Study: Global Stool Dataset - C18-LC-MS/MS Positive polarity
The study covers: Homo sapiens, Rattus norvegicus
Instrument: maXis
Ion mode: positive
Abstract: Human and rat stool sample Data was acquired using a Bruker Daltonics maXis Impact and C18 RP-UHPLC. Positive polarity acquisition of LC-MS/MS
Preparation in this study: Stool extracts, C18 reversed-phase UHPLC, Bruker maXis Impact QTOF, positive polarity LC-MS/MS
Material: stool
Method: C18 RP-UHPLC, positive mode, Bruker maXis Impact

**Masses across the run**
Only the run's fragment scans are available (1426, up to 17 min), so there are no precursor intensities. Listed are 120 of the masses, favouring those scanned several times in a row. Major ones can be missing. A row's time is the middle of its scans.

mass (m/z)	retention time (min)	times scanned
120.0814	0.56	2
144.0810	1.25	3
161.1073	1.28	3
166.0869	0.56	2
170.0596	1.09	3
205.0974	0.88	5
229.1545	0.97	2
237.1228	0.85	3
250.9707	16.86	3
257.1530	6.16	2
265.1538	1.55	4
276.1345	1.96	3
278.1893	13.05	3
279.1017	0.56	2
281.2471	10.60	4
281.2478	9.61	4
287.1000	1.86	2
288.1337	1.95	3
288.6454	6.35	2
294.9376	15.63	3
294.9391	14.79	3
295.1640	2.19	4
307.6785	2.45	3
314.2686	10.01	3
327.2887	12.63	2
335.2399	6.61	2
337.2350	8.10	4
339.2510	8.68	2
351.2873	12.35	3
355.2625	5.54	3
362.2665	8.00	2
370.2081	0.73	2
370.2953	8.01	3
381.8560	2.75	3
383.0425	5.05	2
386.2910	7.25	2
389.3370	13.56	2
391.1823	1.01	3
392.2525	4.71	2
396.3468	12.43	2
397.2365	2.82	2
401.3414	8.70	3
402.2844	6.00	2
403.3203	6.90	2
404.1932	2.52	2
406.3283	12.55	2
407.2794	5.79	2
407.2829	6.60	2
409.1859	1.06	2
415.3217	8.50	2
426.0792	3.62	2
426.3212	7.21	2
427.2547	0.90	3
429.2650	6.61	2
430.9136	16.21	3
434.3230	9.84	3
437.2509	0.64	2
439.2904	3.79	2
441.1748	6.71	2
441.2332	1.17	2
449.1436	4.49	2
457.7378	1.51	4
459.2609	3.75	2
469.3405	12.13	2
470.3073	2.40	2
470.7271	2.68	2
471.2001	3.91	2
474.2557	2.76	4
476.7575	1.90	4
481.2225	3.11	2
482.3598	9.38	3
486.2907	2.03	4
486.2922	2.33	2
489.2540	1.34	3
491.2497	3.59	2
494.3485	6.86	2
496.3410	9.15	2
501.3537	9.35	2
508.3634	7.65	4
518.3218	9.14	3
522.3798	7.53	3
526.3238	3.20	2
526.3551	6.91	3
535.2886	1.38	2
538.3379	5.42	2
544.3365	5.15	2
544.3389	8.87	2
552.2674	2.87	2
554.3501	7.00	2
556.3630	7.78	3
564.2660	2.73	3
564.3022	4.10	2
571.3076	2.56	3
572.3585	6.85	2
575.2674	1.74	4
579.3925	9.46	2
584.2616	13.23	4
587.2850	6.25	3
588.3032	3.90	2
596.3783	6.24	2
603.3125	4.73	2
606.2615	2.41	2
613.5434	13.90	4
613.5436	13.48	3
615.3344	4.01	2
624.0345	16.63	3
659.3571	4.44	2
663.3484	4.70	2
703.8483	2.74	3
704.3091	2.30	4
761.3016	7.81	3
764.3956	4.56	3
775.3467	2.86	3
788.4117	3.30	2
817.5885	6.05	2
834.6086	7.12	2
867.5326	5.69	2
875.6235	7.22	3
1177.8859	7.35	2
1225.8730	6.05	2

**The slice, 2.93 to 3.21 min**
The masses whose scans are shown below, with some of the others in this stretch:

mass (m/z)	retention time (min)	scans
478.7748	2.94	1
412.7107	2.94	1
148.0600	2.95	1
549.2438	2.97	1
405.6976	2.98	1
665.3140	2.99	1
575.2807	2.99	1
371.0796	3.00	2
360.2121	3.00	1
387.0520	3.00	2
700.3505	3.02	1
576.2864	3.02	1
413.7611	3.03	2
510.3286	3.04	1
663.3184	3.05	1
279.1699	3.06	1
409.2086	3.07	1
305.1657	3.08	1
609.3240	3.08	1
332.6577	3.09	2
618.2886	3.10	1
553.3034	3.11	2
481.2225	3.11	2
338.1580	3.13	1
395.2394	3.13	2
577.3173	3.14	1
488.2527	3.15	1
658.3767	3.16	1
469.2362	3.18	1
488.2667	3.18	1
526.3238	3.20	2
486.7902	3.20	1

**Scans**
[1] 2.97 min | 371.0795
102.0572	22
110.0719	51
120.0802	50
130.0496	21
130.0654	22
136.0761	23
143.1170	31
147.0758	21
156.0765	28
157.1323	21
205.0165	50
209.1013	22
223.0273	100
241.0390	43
Small ions: 147.0758 C5H11N2O3+, 136.0761 C8H10NO+, 130.0654 C9H8N+, 130.0496 C5H8NO3+, 120.0802 C8H10N+. Formula: undetermined. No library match.

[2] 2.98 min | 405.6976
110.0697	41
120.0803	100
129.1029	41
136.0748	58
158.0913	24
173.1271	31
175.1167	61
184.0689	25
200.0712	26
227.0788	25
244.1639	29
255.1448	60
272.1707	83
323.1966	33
Small ions: 129.1029 C6H13N2O+, 120.0803 C8H10N+. Formula: undetermined. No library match.

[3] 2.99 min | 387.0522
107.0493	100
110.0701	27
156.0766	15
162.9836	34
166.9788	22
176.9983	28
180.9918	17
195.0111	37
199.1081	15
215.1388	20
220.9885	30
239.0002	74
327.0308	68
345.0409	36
Losses from the precursor: C2H2O to 345.0409, C2H4O2 to 327.0308. Formula: undetermined. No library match.

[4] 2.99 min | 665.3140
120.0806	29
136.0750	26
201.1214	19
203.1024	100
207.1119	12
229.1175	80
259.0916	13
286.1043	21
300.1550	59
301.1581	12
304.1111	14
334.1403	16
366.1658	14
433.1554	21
Ion C30H45N6O11+, likely [M+H]+ of C30H44N6O11; structure open. Class: Polypeptides.
Ranked candidates for C30H44N6O11 [M+H]+:
0.10 CC(C)CC(N)C(=O)NC(CC(=O)O)C(=O)NC(C)C(=O)NC(Cc1ccc(O)cc1)C(=O)N1CCCC1C(=O)NC(CO)C(=O)O (in silico)
0.90 none of these
Peak assignments:
433.1554 = C16H25N4O10+
366.1658 = C17H24N3O6+
334.1403 = C16H20N3O5+
300.1550 = C13H22N3O5+
229.1175 = C10H17N2O4+
207.1119 = C11H15N2O2+
136.0750 = C8H10NO+
120.0806 = C8H10N+

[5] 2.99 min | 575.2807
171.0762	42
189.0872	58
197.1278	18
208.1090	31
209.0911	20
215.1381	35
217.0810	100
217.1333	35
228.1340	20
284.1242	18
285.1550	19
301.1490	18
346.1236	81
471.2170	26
Formula candidates: C26H43N2O12+ 0.40. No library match.

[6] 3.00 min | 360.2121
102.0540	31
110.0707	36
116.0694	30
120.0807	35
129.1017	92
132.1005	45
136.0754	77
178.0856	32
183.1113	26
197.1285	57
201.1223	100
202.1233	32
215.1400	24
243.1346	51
Best ion formula, uncertain: C16H30N3O6+.
Ranked candidates for C16H29N3O6 [M+H]+:
0.05 Asp-Leu-Leu, CC(C)CC(NC(=O)C(CC(C)C)NC(=O)C(N)CC(=O)O)C(=O)O
0.04 Ile-Glu-Val, CCC(C)C(N)C(=O)NC(CCC(=O)O)C(=O)NC(C(=O)O)C(C)C
0.03 Leu-Glu-Val, CC(C)CC(N)C(=O)NC(CCC(=O)O)C(=O)NC(C(=O)O)C(C)C
0.88 none of these
Peak assignments:
243.1346 = C11H19N2O4+
215.1400 = C10H19N2O3+
201.1223 = C9H17N2O3+
197.1285 = C10H17N2O2+
183.1113 = C9H15N2O2+
178.0856 = C10H12NO2+
136.0754 = C8H10NO+
132.1005 = C6H14NO2+
129.1017 = C6H13N2O+
120.0807 = C8H10N+
116.0694 = C5H10NO2+
110.0707 = C5H8N3+
102.0540 = C4H8NO2+

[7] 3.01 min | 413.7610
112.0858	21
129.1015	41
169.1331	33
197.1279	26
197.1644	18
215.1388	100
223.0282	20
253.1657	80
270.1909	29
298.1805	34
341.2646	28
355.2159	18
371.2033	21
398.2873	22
Formula: undetermined. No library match.

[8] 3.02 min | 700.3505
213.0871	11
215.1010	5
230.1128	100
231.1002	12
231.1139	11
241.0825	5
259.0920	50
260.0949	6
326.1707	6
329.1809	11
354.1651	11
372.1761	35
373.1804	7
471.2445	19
[M+H]+ of C30H49N7O12; a weak lead is CCC(C)C(NC(=O)C(CCC(=O)O)NC(=O)C(N)CCC(=O)O)C(=O)NC(C(=O)N1CCCC1C(=O)NC(CC(N)=O)C(=O)O)C(C)C or something close to it.
Ranked candidates for C30H49N7O12 [M+H]+:
0.33 CCC(C)C(NC(=O)C(CCC(=O)O)NC(=O)C(N)CCC(=O)O)C(=O)NC(C(=O)N1CCCC1C(=O)NC(CC(N)=O)C(=O)O)C(C)C
0.67 none of these

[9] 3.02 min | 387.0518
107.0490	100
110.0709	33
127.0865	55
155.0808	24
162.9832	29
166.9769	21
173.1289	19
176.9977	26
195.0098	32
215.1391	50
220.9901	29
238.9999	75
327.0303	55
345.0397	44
Losses from the precursor: C2H2O to 345.0397, C2H4O2 to 327.0303. Formula: undetermined. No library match.

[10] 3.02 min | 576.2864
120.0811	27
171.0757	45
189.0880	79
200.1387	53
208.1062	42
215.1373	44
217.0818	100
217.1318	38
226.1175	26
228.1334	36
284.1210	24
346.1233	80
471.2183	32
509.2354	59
Small ions: 171.0757 C7H11N2O3+, 120.0811 C8H10N+. Formula: undetermined. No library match.

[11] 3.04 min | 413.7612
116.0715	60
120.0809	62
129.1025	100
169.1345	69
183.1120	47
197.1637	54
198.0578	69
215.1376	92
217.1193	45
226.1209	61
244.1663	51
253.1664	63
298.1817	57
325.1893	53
Small ions: 169.1345 C9H17N2O+, 129.1025 C6H13N2O+, 120.0809 C8H10N+, 116.0715 C5H10NO2+. Formula: undetermined. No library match.

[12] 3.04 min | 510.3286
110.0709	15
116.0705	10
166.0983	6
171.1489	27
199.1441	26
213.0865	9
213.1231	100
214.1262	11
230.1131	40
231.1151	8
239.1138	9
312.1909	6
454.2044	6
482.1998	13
Ion C25H44N5O6+, likely [M+H]+ of C25H43N5O6; structure open. Class: Polypeptides.
Ranked candidates for C25H43N5O6 [M+H]+:
0.40 CC(C)C(N)C(=O)NC(C(=O)NC(C(=O)N1CCCC1C(=O)N1CCCC1C(=O)O)C(C)C)C(C)C
0.60 none of these
Peak assignments:
312.1909 = C15H26N3O4+
239.1138 = C10H15N4O3+
230.1131 = C9H16N3O4+
213.1231 = C10H17N2O3+
213.0865 = C9H13N2O4+
199.1441 = C10H19N2O2+
171.1489 = C9H19N2O+
116.0705 = C5H10NO2+
110.0709 = C5H8N3+

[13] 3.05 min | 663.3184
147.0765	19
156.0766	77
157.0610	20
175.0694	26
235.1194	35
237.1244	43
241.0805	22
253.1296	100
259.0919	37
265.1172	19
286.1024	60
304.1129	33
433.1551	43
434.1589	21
Formula: undetermined. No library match.

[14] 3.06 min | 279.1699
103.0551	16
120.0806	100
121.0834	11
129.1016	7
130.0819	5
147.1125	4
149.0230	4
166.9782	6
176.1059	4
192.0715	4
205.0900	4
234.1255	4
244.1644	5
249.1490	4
Ion C15H23N2O3+, likely [M+H]+ of C15H22N2O3; structure open. Class: Carboxylic acids and derivatives.
Peak assignments:
149.0230 = C8H5O3+
129.1016 = C6H13N2O+
120.0806 = C8H10N+
103.0551 = C8H7+

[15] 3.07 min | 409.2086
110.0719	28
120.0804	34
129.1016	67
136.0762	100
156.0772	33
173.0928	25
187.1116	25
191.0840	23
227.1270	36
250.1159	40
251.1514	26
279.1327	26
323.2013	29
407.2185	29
Small ions: 136.0762 C8H10NO+, 120.0804 C8H10N+. Formula: undetermined. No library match.

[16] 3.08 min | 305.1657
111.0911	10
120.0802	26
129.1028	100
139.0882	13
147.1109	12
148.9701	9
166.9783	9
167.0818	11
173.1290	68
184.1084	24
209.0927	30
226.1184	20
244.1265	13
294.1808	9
Small ions: 129.1028 C6H13N2O+, 120.0802 C8H10N+, 111.0911 C6H11N2+. Formula: undetermined. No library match.

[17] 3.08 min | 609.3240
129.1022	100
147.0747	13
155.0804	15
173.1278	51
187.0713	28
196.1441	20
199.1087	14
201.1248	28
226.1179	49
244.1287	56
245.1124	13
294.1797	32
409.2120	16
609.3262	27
Best ion formula, uncertain: C28H45N6O9+.
Peak assignments:
609.3262 = C28H45N6O9+ (precursor)
294.1797 = C15H24N3O3+
244.1287 = C10H18N3O4+
226.1179 = C10H16N3O3+
201.1248 = C12H15N3+•
199.1087 = C9H15N2O3+
196.1441 = C10H18N3O+
173.1278 = C8H17N2O2+
155.0804 = C7H11N2O2+
129.1022 = C6H13N2O+

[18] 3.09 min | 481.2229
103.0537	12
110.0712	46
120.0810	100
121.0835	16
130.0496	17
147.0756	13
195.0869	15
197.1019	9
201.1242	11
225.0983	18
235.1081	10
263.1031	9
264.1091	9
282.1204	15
Small ions: 147.0756 C5H11N2O3+, 130.0496 C5H8NO3+, 120.0810 C8H10N+, 103.0537 C8H7+. Formula: undetermined. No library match.

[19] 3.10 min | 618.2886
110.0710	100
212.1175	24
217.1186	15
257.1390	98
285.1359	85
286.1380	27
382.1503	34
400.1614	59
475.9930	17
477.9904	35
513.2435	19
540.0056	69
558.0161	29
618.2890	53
Best ion formula, uncertain: C28H40N7O9+.
Peak assignments:
618.2890 = C28H40N7O9+ (precursor)
513.2435 = C25H33N6O6+
212.1175 = C13H14N3+
110.0710 = C5H8N3+

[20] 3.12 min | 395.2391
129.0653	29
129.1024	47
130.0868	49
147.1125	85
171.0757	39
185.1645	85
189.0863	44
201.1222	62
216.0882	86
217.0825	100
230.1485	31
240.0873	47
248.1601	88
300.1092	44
Small ions: 171.0757 C7H11N2O3+, 130.0868 C6H12NO2+, 129.0653 C5H9N2O2+. Formula: undetermined. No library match.

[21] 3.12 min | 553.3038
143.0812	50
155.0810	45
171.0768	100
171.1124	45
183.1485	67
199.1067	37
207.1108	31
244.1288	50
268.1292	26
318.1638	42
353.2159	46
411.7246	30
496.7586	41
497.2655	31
Formula: undetermined. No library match.

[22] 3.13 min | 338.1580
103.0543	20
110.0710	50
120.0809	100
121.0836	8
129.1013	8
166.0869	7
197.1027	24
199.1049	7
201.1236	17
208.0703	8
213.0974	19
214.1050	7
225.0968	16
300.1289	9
Small ions: 120.0809 C8H10N+, 103.0543 C8H7+. Formula: undetermined. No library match.

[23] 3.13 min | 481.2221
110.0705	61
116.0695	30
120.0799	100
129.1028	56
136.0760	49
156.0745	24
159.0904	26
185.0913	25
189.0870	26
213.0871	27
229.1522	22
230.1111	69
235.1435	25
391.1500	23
Small ions: 136.0760 C8H10NO+, 129.1028 C6H13N2O+, 116.0695 C5H10NO2+, 110.0705 C5H8N3+. Formula: undetermined. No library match.

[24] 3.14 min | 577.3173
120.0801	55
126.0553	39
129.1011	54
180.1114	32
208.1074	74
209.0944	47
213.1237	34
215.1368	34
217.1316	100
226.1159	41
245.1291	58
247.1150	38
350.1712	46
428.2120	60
Small ions: 126.0553 C6H8NO2+, 120.0801 C8H10N+. Formula: undetermined. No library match.

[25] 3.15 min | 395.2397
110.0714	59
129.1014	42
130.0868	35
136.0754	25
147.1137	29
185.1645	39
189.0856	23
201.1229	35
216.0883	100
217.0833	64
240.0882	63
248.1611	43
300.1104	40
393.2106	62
Small ions: 130.0868 C6H12NO2+. Formula: undetermined. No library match.

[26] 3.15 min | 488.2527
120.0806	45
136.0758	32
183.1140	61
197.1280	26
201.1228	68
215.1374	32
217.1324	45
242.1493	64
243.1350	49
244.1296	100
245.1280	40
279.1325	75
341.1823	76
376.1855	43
Small ions: 120.0806 C8H10N+. Formula: undetermined. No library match.

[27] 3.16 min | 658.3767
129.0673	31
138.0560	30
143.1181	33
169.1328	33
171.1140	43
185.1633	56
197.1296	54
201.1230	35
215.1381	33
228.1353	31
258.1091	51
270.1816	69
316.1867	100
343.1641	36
Ion C29H52N7O10+, likely [M+H]+ of C29H51N7O10; structure open. Class: Carboxylic acids and derivatives. This scan alone may not settle the call.
Peak assignments:
270.1816 = C13H24N3O3+
215.1381 = C10H19N2O3+
201.1230 = C9H17N2O3+
169.1328 = C9H17N2O+
143.1181 = C7H15N2O+

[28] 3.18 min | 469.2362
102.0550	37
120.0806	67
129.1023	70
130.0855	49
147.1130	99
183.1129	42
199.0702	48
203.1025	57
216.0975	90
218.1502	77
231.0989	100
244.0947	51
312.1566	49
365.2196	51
Small ions: 120.0806 C8H10N+, 102.0550 C4H8NO2+. Formula: undetermined. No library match.

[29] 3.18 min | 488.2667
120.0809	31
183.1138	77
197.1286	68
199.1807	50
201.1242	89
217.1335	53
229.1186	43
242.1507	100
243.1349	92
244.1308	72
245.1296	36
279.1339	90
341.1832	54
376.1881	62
Small ions: 120.0809 C8H10N+. Formula: undetermined. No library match.

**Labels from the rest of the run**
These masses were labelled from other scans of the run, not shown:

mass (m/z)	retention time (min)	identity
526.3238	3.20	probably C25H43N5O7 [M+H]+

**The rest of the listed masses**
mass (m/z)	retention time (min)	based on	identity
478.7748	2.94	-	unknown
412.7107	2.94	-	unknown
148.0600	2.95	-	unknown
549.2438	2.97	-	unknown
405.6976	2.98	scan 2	unknown
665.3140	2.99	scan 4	probably C30H44N6O11 [M+H]+
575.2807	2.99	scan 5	unknown
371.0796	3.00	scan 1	unknown
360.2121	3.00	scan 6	tentatively C16H30N3O6+
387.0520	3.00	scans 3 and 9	unknown
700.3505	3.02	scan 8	tentatively CCC(C)C(NC(=O)C(CCC(=O)O)NC(=O)C(N)CCC(=O)O)C(=O)NC(C(=O)N1CCCC1C(=O)NC(CC(N)=O)C(=O)O)C(C)C or an isomer, C30H49N7O12 [M+H]+
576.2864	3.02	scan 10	unknown
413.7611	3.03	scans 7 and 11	unknown
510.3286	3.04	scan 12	probably C25H43N5O6 [M+H]+
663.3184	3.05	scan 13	unknown
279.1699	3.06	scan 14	probably C15H22N2O3 [M+H]+
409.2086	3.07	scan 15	unknown
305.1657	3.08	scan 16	unknown
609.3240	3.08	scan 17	tentatively C28H45N6O9+
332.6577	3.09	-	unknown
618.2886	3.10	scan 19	tentatively C28H40N7O9+
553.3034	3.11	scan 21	unknown
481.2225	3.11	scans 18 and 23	unknown
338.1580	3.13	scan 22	unknown
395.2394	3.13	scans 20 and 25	unknown
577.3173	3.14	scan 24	unknown
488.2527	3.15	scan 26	unknown
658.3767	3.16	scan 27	probably C29H51N7O10 [M+H]+
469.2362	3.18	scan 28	unknown
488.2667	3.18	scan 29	unknown
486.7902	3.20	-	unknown